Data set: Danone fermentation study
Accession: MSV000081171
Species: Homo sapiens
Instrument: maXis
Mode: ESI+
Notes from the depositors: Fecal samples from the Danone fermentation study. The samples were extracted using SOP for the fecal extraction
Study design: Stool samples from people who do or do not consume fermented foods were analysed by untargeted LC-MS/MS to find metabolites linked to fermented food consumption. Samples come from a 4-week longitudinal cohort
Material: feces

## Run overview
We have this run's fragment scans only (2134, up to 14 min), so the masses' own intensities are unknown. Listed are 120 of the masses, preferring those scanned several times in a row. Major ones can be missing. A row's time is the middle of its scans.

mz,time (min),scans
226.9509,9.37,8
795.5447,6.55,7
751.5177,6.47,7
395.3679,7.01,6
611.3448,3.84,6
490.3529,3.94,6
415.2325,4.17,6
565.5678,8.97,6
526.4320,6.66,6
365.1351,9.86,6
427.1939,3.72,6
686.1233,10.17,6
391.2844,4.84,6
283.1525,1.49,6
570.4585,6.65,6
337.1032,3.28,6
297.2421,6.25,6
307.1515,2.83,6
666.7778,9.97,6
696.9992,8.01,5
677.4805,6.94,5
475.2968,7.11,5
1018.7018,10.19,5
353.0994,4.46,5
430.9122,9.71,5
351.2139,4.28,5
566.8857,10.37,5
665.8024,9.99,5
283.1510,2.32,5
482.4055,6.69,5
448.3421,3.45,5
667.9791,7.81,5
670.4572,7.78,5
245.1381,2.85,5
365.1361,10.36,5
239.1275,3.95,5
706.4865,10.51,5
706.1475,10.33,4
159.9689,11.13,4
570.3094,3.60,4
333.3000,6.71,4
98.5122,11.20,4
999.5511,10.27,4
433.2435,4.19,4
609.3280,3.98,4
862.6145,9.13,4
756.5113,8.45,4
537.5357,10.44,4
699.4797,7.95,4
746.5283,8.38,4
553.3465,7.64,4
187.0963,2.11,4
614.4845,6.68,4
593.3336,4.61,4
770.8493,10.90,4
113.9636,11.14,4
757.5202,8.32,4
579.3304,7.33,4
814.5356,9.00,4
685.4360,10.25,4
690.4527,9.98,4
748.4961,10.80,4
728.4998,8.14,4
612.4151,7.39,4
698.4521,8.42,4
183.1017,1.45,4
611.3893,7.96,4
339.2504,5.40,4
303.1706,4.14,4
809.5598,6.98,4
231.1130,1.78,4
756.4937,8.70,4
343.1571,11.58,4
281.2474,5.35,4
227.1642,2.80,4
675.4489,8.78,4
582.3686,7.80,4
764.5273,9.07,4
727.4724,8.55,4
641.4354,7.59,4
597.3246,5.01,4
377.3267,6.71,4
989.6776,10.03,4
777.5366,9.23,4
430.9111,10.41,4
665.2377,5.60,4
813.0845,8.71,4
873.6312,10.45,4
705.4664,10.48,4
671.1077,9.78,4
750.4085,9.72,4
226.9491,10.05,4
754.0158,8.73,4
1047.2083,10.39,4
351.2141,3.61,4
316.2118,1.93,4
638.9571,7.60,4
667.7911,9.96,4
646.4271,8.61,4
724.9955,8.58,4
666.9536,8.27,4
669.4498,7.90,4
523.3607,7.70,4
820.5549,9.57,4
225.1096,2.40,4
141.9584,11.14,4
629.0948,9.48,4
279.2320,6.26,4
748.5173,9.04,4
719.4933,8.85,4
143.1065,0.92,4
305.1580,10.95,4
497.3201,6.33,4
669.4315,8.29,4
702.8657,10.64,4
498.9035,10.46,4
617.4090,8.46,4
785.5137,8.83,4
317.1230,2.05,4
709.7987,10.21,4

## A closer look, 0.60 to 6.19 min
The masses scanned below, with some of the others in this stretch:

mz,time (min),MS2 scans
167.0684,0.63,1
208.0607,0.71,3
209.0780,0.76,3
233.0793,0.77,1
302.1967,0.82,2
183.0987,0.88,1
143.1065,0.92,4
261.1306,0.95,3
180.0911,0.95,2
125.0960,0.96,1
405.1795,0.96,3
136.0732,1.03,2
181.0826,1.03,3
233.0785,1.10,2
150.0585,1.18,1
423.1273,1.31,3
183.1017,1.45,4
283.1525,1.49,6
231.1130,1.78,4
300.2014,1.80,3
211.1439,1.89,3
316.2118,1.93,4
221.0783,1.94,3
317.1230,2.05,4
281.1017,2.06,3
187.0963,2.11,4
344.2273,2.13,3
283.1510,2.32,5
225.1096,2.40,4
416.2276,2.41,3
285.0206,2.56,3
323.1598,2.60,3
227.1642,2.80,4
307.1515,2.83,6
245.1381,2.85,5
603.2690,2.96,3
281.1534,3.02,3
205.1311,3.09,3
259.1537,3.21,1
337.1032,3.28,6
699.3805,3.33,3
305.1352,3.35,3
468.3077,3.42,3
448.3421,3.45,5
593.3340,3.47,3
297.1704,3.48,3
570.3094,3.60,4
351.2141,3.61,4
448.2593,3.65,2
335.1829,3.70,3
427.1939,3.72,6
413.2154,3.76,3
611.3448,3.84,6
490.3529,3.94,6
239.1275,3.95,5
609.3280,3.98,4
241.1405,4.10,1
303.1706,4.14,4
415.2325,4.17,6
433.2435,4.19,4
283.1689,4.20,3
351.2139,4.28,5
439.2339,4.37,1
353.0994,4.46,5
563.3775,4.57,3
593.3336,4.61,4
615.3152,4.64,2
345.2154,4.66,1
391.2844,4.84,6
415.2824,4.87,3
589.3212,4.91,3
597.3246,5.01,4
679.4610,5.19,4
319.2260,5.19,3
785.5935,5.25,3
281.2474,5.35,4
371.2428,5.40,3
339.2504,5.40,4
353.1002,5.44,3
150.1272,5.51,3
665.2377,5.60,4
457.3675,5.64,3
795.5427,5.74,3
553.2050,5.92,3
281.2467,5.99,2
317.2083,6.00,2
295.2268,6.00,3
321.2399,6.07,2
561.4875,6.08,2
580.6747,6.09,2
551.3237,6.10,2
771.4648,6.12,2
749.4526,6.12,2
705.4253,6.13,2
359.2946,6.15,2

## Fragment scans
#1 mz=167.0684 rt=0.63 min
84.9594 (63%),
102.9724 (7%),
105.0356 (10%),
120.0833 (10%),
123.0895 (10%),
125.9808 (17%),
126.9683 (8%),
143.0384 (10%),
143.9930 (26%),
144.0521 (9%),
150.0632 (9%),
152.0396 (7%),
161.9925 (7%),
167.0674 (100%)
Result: Likely inorganic or metal-containing ion. This scan alone may not settle the call. (p = 0.70)

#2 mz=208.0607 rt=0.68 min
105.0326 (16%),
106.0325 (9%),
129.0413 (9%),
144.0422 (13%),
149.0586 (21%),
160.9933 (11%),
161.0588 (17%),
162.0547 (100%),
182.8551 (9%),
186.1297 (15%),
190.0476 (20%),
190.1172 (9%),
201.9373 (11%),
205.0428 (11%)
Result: C10H10NO4+; most likely C10H9NO4 as [M+H]+. No structure assigned. (p = 0.79).
Peaks: 162.0547 C9H8NO2+ | 149.0586 C9H9O2+ | 105.0326 C7H5O+

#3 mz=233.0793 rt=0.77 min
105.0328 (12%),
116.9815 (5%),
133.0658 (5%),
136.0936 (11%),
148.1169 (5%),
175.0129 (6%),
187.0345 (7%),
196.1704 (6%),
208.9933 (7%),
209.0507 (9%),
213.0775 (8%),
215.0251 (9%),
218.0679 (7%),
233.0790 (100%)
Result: Ion formula probably C13H13O4+. This scan alone may not settle the call.

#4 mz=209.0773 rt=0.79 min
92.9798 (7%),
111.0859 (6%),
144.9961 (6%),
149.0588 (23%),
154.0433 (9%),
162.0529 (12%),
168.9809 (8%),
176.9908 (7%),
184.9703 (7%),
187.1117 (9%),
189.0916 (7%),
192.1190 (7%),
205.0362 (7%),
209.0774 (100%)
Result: Ion formula probably C9H14NaO4+. This scan alone may not settle the call.

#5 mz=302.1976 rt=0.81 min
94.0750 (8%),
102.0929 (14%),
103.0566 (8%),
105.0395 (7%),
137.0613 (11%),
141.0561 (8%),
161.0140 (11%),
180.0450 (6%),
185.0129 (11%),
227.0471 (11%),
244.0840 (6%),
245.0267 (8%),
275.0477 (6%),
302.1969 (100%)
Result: Ion formula probably C15H28NO5+. This scan alone may not settle the call.

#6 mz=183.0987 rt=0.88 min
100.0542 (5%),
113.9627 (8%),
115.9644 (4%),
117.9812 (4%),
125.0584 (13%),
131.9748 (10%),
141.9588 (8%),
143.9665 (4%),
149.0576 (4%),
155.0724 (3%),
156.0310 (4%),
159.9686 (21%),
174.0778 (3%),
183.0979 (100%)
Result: Likely inorganic or metal-containing ion. This scan alone may not settle the call. (p = 0.78)

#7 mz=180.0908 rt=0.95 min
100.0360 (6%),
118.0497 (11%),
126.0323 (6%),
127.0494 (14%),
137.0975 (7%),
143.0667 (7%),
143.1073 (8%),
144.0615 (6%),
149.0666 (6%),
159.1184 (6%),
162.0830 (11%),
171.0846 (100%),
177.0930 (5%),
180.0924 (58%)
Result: No annotation.

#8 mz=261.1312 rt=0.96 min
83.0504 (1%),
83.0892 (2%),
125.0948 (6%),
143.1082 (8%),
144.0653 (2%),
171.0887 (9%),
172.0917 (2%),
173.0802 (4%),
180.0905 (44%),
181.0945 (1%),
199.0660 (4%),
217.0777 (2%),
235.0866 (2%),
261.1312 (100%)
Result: Ion formula probably C10H22NaO6+. Another ion of the same compound would help confirm this.

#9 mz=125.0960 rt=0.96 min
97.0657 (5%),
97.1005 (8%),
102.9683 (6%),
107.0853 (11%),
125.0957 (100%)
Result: C8H13O+; most likely C8H12O as [M+H]+. No structure assigned. (p = 0.85).
Structure candidates for C8H12O [M+H]+, most likely first: 3,4,4-Trimethyl-2-cyclopenten-1-one, CC1=CC(=O)CC1(C)C (0.10) | 2-ethenyl-2-methylcyclopentan-1-one, C=CC1(C)CCCC1=O (0.06) | 2-ethyl-3-methylcyclopent-2-en-1-one, CCC1=C(C)CCC1=O (0.05) | other (0.79)
Peaks: 125.0957 C8H13O+ (precursor) | 107.0853 C8H11+ | 97.1005 C7H13+

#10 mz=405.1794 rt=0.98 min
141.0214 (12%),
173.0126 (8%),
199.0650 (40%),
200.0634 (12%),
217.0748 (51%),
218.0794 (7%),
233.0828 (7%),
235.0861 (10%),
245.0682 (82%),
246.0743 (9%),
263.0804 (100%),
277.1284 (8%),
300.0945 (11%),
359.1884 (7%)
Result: Ion formula probably C24H25N2O4+. This scan alone may not settle the call. (p = 0.76).
Peaks: 263.0804 C16H11N2O2+ | 245.0682 C13H11NO4+• | 235.0861 C15H11N2O+ | 217.0748 C15H9N2+

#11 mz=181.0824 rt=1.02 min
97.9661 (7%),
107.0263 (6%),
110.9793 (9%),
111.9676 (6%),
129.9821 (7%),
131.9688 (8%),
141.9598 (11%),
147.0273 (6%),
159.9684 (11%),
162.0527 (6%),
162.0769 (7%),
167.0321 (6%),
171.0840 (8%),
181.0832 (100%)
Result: Likely inorganic or metal-containing ion. This scan alone may not settle the call. (p = 0.68)

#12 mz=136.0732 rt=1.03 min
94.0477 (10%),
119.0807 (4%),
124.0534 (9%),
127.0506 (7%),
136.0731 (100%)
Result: Ion formula probably C6H11NNaO+.

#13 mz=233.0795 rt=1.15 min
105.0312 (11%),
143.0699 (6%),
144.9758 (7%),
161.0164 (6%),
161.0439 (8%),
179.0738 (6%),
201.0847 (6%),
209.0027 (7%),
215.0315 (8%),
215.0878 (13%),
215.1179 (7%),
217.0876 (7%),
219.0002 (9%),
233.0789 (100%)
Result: Ion formula probably C13H13O4+. This scan alone may not settle the call.

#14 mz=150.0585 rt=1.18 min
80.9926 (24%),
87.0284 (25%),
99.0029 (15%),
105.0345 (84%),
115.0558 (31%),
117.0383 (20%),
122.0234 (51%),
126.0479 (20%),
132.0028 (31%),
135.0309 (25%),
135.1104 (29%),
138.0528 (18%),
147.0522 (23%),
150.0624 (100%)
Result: Ion formula probably C5H12NO2S+. This spectrum alone may not be enough to confirm it.

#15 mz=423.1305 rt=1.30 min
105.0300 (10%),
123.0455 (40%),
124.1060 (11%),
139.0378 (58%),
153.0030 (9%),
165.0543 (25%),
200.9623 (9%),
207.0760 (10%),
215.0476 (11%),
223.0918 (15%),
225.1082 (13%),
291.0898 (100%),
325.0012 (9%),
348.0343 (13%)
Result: Ion formula probably C20H23O10+. Much of the strong signal is not assigned to this ion.

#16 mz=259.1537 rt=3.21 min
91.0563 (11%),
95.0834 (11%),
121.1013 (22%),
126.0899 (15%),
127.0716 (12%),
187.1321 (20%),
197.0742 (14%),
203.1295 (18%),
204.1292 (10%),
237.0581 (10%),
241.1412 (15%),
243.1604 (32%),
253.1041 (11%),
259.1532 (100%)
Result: Ion formula probably C13H23O5+. This scan alone may not settle the call.

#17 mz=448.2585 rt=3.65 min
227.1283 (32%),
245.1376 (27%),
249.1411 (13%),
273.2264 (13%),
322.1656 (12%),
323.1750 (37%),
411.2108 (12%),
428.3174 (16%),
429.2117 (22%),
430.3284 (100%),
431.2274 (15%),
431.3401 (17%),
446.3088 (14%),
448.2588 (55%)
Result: Unassigned.

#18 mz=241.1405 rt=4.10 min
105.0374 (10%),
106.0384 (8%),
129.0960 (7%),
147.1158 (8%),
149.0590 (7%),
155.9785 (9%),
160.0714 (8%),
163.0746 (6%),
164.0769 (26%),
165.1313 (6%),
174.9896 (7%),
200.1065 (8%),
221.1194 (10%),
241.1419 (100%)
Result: Small ions: 147.1158 C11H15+.

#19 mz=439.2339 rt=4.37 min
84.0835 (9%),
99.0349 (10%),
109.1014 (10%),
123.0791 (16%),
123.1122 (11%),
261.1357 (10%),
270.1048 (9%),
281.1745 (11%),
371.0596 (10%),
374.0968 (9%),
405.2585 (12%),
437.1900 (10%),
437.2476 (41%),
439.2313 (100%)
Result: Small ions: 109.1014 C8H13+.

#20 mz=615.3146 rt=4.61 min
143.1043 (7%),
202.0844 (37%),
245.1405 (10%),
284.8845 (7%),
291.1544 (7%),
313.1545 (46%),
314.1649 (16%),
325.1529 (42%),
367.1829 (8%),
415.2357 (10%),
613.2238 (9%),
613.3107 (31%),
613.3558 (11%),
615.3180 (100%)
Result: Ion formula probably C33H44N4NaO6+. (p = 0.68). Likely class: Tetrapyrroles and derivatives.
Structure candidates for C33H44N4O6 [M+Na]+, most likely first: Urobilinogen, CCC1=C(C)C(Cc2[nH]c(Cc3[nH]c(CC4NC(=O)C(C)=C4CC)c(C)c3CCC(=O)O)c(CCC(=O)O)c2C)NC1=O (0.47) | other (0.53)
Peaks: 615.3180 C33H44N4NaO6+ (precursor) | 367.1829 C16H28N2NaO6+ | 314.1649 C21H20N3+ | 291.1544 C12H23N2O6+

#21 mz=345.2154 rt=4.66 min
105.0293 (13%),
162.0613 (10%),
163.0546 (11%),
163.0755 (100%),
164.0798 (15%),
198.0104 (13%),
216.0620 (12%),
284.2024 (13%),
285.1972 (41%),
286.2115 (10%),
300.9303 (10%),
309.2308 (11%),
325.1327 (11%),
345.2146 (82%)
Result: C20H29N2O3+; most likely C20H28N2O3 as [M+H]+. No structure assigned. This scan alone may not settle the call. (p = 0.78).
Peaks: 345.2146 C20H29N2O3+ (precursor) | 285.1972 C18H25N2O+ | 163.0755 C10H11O2+ | 163.0546 C13H7+ | 105.0293 C2H5N2O3+

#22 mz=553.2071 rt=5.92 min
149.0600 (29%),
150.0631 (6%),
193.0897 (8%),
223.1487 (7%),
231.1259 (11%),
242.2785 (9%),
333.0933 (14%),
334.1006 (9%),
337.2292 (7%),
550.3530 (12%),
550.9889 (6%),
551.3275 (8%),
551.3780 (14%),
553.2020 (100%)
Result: Ion formula probably C28H34NaO10+. This scan alone may not settle the call.

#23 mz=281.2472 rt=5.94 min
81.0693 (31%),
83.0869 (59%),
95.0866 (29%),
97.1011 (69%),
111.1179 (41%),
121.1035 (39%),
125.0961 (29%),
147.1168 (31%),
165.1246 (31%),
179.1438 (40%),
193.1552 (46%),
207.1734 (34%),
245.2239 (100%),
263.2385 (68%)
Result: Ion formula C18H33O2+; adduct and structure open. This scan alone may not settle the call.

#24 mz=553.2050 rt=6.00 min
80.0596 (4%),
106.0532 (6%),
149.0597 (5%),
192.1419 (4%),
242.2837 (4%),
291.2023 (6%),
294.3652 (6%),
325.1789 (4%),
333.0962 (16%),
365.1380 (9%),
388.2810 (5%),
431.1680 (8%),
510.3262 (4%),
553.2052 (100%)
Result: Ion formula probably C28H34NaO10+. This scan alone may not settle the call.

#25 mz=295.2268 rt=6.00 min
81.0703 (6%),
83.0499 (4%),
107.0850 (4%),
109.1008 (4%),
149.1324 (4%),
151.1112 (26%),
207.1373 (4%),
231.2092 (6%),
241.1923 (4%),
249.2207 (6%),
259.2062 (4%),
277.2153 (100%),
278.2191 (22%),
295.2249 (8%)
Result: Likely the lipid FA 18:3;O (C18H30O3, [M+H]+). (p = 0.74).
Peaks: 295.2249 C18H31O3+ (precursor) | 277.2153 C18H29O2+ | 259.2062 C18H27O+ | 249.2207 C17H29O+ | 231.2092 C17H27+ | 151.1112 C10H15O+ | 149.1324 C11H17+ | 109.1008 C8H13+ | 81.0703 C6H9+

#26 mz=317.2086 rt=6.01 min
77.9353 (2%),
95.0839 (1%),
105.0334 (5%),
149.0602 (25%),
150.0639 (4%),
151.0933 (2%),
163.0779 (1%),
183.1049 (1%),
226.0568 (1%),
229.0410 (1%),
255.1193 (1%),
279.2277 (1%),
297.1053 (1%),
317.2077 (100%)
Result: Appears at about the same time as scan 25, and together they fit one molecule, C18H30O3, as [M+H]+ there and [M+Na]+ here. The ion is then C18H30NaO3+.
Peaks: 317.2077 C18H30NaO3+ (precursor) | 149.0602 C9H9O2+ | 105.0334 C7H5O+

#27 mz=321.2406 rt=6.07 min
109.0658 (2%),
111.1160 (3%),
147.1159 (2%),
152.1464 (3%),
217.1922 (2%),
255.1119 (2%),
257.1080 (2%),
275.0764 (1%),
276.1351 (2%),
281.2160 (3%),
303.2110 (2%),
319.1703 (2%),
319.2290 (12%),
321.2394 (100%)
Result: Ion formula probably C18H34NaO3+. This scan alone may not settle the call.

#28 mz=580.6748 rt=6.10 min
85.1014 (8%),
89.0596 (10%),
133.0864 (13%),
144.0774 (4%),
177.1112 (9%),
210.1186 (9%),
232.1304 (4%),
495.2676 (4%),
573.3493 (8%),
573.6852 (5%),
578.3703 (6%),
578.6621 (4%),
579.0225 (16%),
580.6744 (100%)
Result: Small ions: 133.0864 C6H13O3+, 89.0596 C4H9O2+, 85.1014 C6H13+.

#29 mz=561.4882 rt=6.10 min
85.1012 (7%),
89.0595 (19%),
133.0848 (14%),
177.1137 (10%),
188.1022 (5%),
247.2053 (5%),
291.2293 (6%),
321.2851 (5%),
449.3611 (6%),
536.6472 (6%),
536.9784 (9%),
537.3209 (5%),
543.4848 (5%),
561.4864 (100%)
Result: Ion formula probably C36H65O4+. This scan alone may not settle the call.

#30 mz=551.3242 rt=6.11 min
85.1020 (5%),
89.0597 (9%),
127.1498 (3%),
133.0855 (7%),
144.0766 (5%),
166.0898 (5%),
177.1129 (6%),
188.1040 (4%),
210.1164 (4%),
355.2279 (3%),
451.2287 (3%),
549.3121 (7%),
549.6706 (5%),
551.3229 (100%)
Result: Small ions: 89.0597 C4H9O2+, 85.1020 C6H13+.

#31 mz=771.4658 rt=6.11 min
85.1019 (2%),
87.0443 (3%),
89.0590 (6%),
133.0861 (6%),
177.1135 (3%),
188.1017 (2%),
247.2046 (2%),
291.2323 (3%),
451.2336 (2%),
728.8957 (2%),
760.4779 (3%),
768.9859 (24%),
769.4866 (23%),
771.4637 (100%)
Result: Small ions: 133.0861 C6H13O3+, 89.0590 C4H9O2+, 87.0443 C4H7O2+, 85.1019 C6H13+.

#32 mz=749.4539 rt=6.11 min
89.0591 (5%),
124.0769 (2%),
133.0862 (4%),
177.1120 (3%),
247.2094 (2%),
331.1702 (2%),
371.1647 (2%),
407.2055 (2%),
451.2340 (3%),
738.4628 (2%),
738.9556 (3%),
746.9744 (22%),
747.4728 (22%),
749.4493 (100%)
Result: Small ions: 133.0862 C6H13O3+, 89.0591 C4H9O2+.

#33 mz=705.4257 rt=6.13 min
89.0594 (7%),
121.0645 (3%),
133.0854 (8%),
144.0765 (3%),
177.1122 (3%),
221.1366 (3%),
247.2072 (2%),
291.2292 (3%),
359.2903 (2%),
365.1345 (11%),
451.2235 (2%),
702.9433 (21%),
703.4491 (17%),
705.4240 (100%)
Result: Small ions: 144.0765 C5H10N3O2+, 89.0594 C4H9O2+.

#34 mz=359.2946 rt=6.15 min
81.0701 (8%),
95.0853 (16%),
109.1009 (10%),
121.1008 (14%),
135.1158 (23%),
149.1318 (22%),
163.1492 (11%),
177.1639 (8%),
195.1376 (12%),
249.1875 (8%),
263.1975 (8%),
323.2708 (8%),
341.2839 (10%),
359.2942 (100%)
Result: Tentatively Lithocholic acid, CC(CCC(=O)O)C1CCC2C3CCC4CC(O)CCC4(C)C3CCC12C (C24H40O3, [M+H-H2O]+). (p = 0.58). Likely class: Steroids and steroid derivatives.
Structure candidates for C24H40O3 [M+H-H2O]+, most likely first: Lithocholic acid, CC(CCC(=O)O)C1CCC2C3CCC4CC(O)CCC4(C)C3CCC12C (0.58) | CC(CCC(=O)O)C1CCC2C3CCC4CCCC(O)C4(C)C3CCC12C (0.04) | 7alpha-Hydroxy-5beta-cholan-24-oic Acid, CC(CCC(=O)O)C1CCC2C3C(O)CC4CCCCC4(C)C3CCC12C (0.03) | other (0.35)
Peaks: 359.2942 C24H39O2+ (precursor) | 341.2839 C24H37O+ | 195.1376 C12H19O2+ | 177.1639 C13H21+ | 149.1318 C11H17+ | 135.1158 C10H15+ | 121.1008 C9H13+ | 109.1009 C8H13+ | 95.0853 C7H11+ | 81.0701 C6H9+

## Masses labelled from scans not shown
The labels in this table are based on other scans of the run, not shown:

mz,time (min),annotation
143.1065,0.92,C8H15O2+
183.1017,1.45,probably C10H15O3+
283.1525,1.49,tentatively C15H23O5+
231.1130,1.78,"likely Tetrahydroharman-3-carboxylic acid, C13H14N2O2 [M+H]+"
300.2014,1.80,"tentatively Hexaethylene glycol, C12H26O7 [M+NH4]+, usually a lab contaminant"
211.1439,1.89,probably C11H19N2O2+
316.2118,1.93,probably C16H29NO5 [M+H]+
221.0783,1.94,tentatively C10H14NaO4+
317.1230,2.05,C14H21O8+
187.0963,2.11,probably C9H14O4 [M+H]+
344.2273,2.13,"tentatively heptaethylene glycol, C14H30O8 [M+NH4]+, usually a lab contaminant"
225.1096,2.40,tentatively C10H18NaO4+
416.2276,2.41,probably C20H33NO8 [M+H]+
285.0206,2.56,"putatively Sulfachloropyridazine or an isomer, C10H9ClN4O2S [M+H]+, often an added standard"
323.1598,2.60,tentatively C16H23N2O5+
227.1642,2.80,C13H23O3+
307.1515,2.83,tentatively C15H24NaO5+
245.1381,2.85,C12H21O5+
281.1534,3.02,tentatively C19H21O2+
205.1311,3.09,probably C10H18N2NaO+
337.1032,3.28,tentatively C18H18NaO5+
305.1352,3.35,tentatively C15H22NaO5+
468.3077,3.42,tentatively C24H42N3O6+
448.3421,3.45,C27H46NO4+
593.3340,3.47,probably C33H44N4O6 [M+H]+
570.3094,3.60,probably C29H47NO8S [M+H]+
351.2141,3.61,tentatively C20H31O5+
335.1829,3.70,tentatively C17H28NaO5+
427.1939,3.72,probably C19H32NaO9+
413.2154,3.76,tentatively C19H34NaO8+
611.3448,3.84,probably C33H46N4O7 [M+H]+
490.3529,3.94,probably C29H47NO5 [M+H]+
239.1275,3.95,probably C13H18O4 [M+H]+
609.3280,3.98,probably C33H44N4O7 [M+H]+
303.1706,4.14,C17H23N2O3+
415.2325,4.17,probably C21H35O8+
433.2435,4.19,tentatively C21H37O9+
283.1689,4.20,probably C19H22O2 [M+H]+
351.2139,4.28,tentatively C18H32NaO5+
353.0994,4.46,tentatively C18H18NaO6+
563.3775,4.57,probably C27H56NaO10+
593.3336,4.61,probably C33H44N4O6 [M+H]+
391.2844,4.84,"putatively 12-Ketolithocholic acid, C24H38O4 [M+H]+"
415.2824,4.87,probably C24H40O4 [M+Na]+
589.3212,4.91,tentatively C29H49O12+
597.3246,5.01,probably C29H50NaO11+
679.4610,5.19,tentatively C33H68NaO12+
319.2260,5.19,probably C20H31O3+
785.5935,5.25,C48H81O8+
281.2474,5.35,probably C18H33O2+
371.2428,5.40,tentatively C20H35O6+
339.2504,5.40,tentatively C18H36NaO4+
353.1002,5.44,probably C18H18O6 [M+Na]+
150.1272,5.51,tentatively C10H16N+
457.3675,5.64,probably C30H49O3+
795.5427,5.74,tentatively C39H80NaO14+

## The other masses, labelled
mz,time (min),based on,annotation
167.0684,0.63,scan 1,probably an inorganic or metal-containing ion
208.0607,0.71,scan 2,probably C10H9NO4 [M+H]+
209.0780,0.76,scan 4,tentatively C9H14NaO4+
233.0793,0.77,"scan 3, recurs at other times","tentatively C13H13O4+ (perhaps background, or a peak's tail)"
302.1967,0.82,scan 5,tentatively C15H28NO5+
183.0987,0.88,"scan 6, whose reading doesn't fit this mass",unlabelled
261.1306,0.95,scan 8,tentatively C10H22NaO6+
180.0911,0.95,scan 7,unlabelled
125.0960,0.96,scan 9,probably C8H12O [M+H]+
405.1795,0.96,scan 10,tentatively C24H25N2O4+
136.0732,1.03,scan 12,tentatively C6H11NNaO+
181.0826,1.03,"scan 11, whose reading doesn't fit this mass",unlabelled
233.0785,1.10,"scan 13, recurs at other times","tentatively C13H13O4+ (perhaps background, or a peak's tail)"
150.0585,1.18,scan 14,tentatively C5H12NO2S+
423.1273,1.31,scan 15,tentatively C20H23O10+ (the spectrum may be mixed)
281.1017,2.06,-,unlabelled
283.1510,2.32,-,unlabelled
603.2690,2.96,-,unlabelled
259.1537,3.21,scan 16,tentatively C13H23O5+
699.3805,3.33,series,"probably a PEG-type polymer or detergent, one of a series 44.026 Da apart in neutral mass"
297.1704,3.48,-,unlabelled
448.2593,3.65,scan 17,unlabelled
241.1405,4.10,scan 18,unlabelled
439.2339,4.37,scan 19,unlabelled
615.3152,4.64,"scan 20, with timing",probably [M+Na]+ of the molecule that gives 593.3336 (C33H44N4O6)
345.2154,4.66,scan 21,probably C20H28N2O3 [M+H]+
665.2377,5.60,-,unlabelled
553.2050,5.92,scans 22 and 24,tentatively C28H34NaO10+
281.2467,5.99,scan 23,probably C18H33O2+
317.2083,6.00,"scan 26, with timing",probably [M+Na]+ of the molecule that gives 295.2268 (likely FA 18:3;O)
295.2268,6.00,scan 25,"likely FA 18:3;O, C18H30O3 [M+H]+"
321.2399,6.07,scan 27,tentatively C18H34NaO3+
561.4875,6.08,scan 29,tentatively C36H65O4+
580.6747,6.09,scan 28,unlabelled
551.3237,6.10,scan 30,unlabelled
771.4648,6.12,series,"probably a PEG-type polymer or detergent, one of a series 44.026 Da apart in neutral mass"
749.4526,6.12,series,"probably a PEG-type polymer or detergent, one of a series 44.026 Da apart in neutral mass"
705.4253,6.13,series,"probably a PEG-type polymer or detergent, one of a series 44.026 Da apart in neutral mass"
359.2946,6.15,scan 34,"tentatively Lithocholic acid, C24H40O3 [M+H-H2O]+"

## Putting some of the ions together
- At 4.61 min, 2 masses probably come from one molecule, C33H44N4O6: 593.3336 [M+H]+ and 615.3152 [M+Na]+.
- At 6.00 min, 2 masses probably come from one molecule, likely FA 18:3;O (C18H30O3): 295.2268 [M+H]+ and 317.2083 [M+Na]+.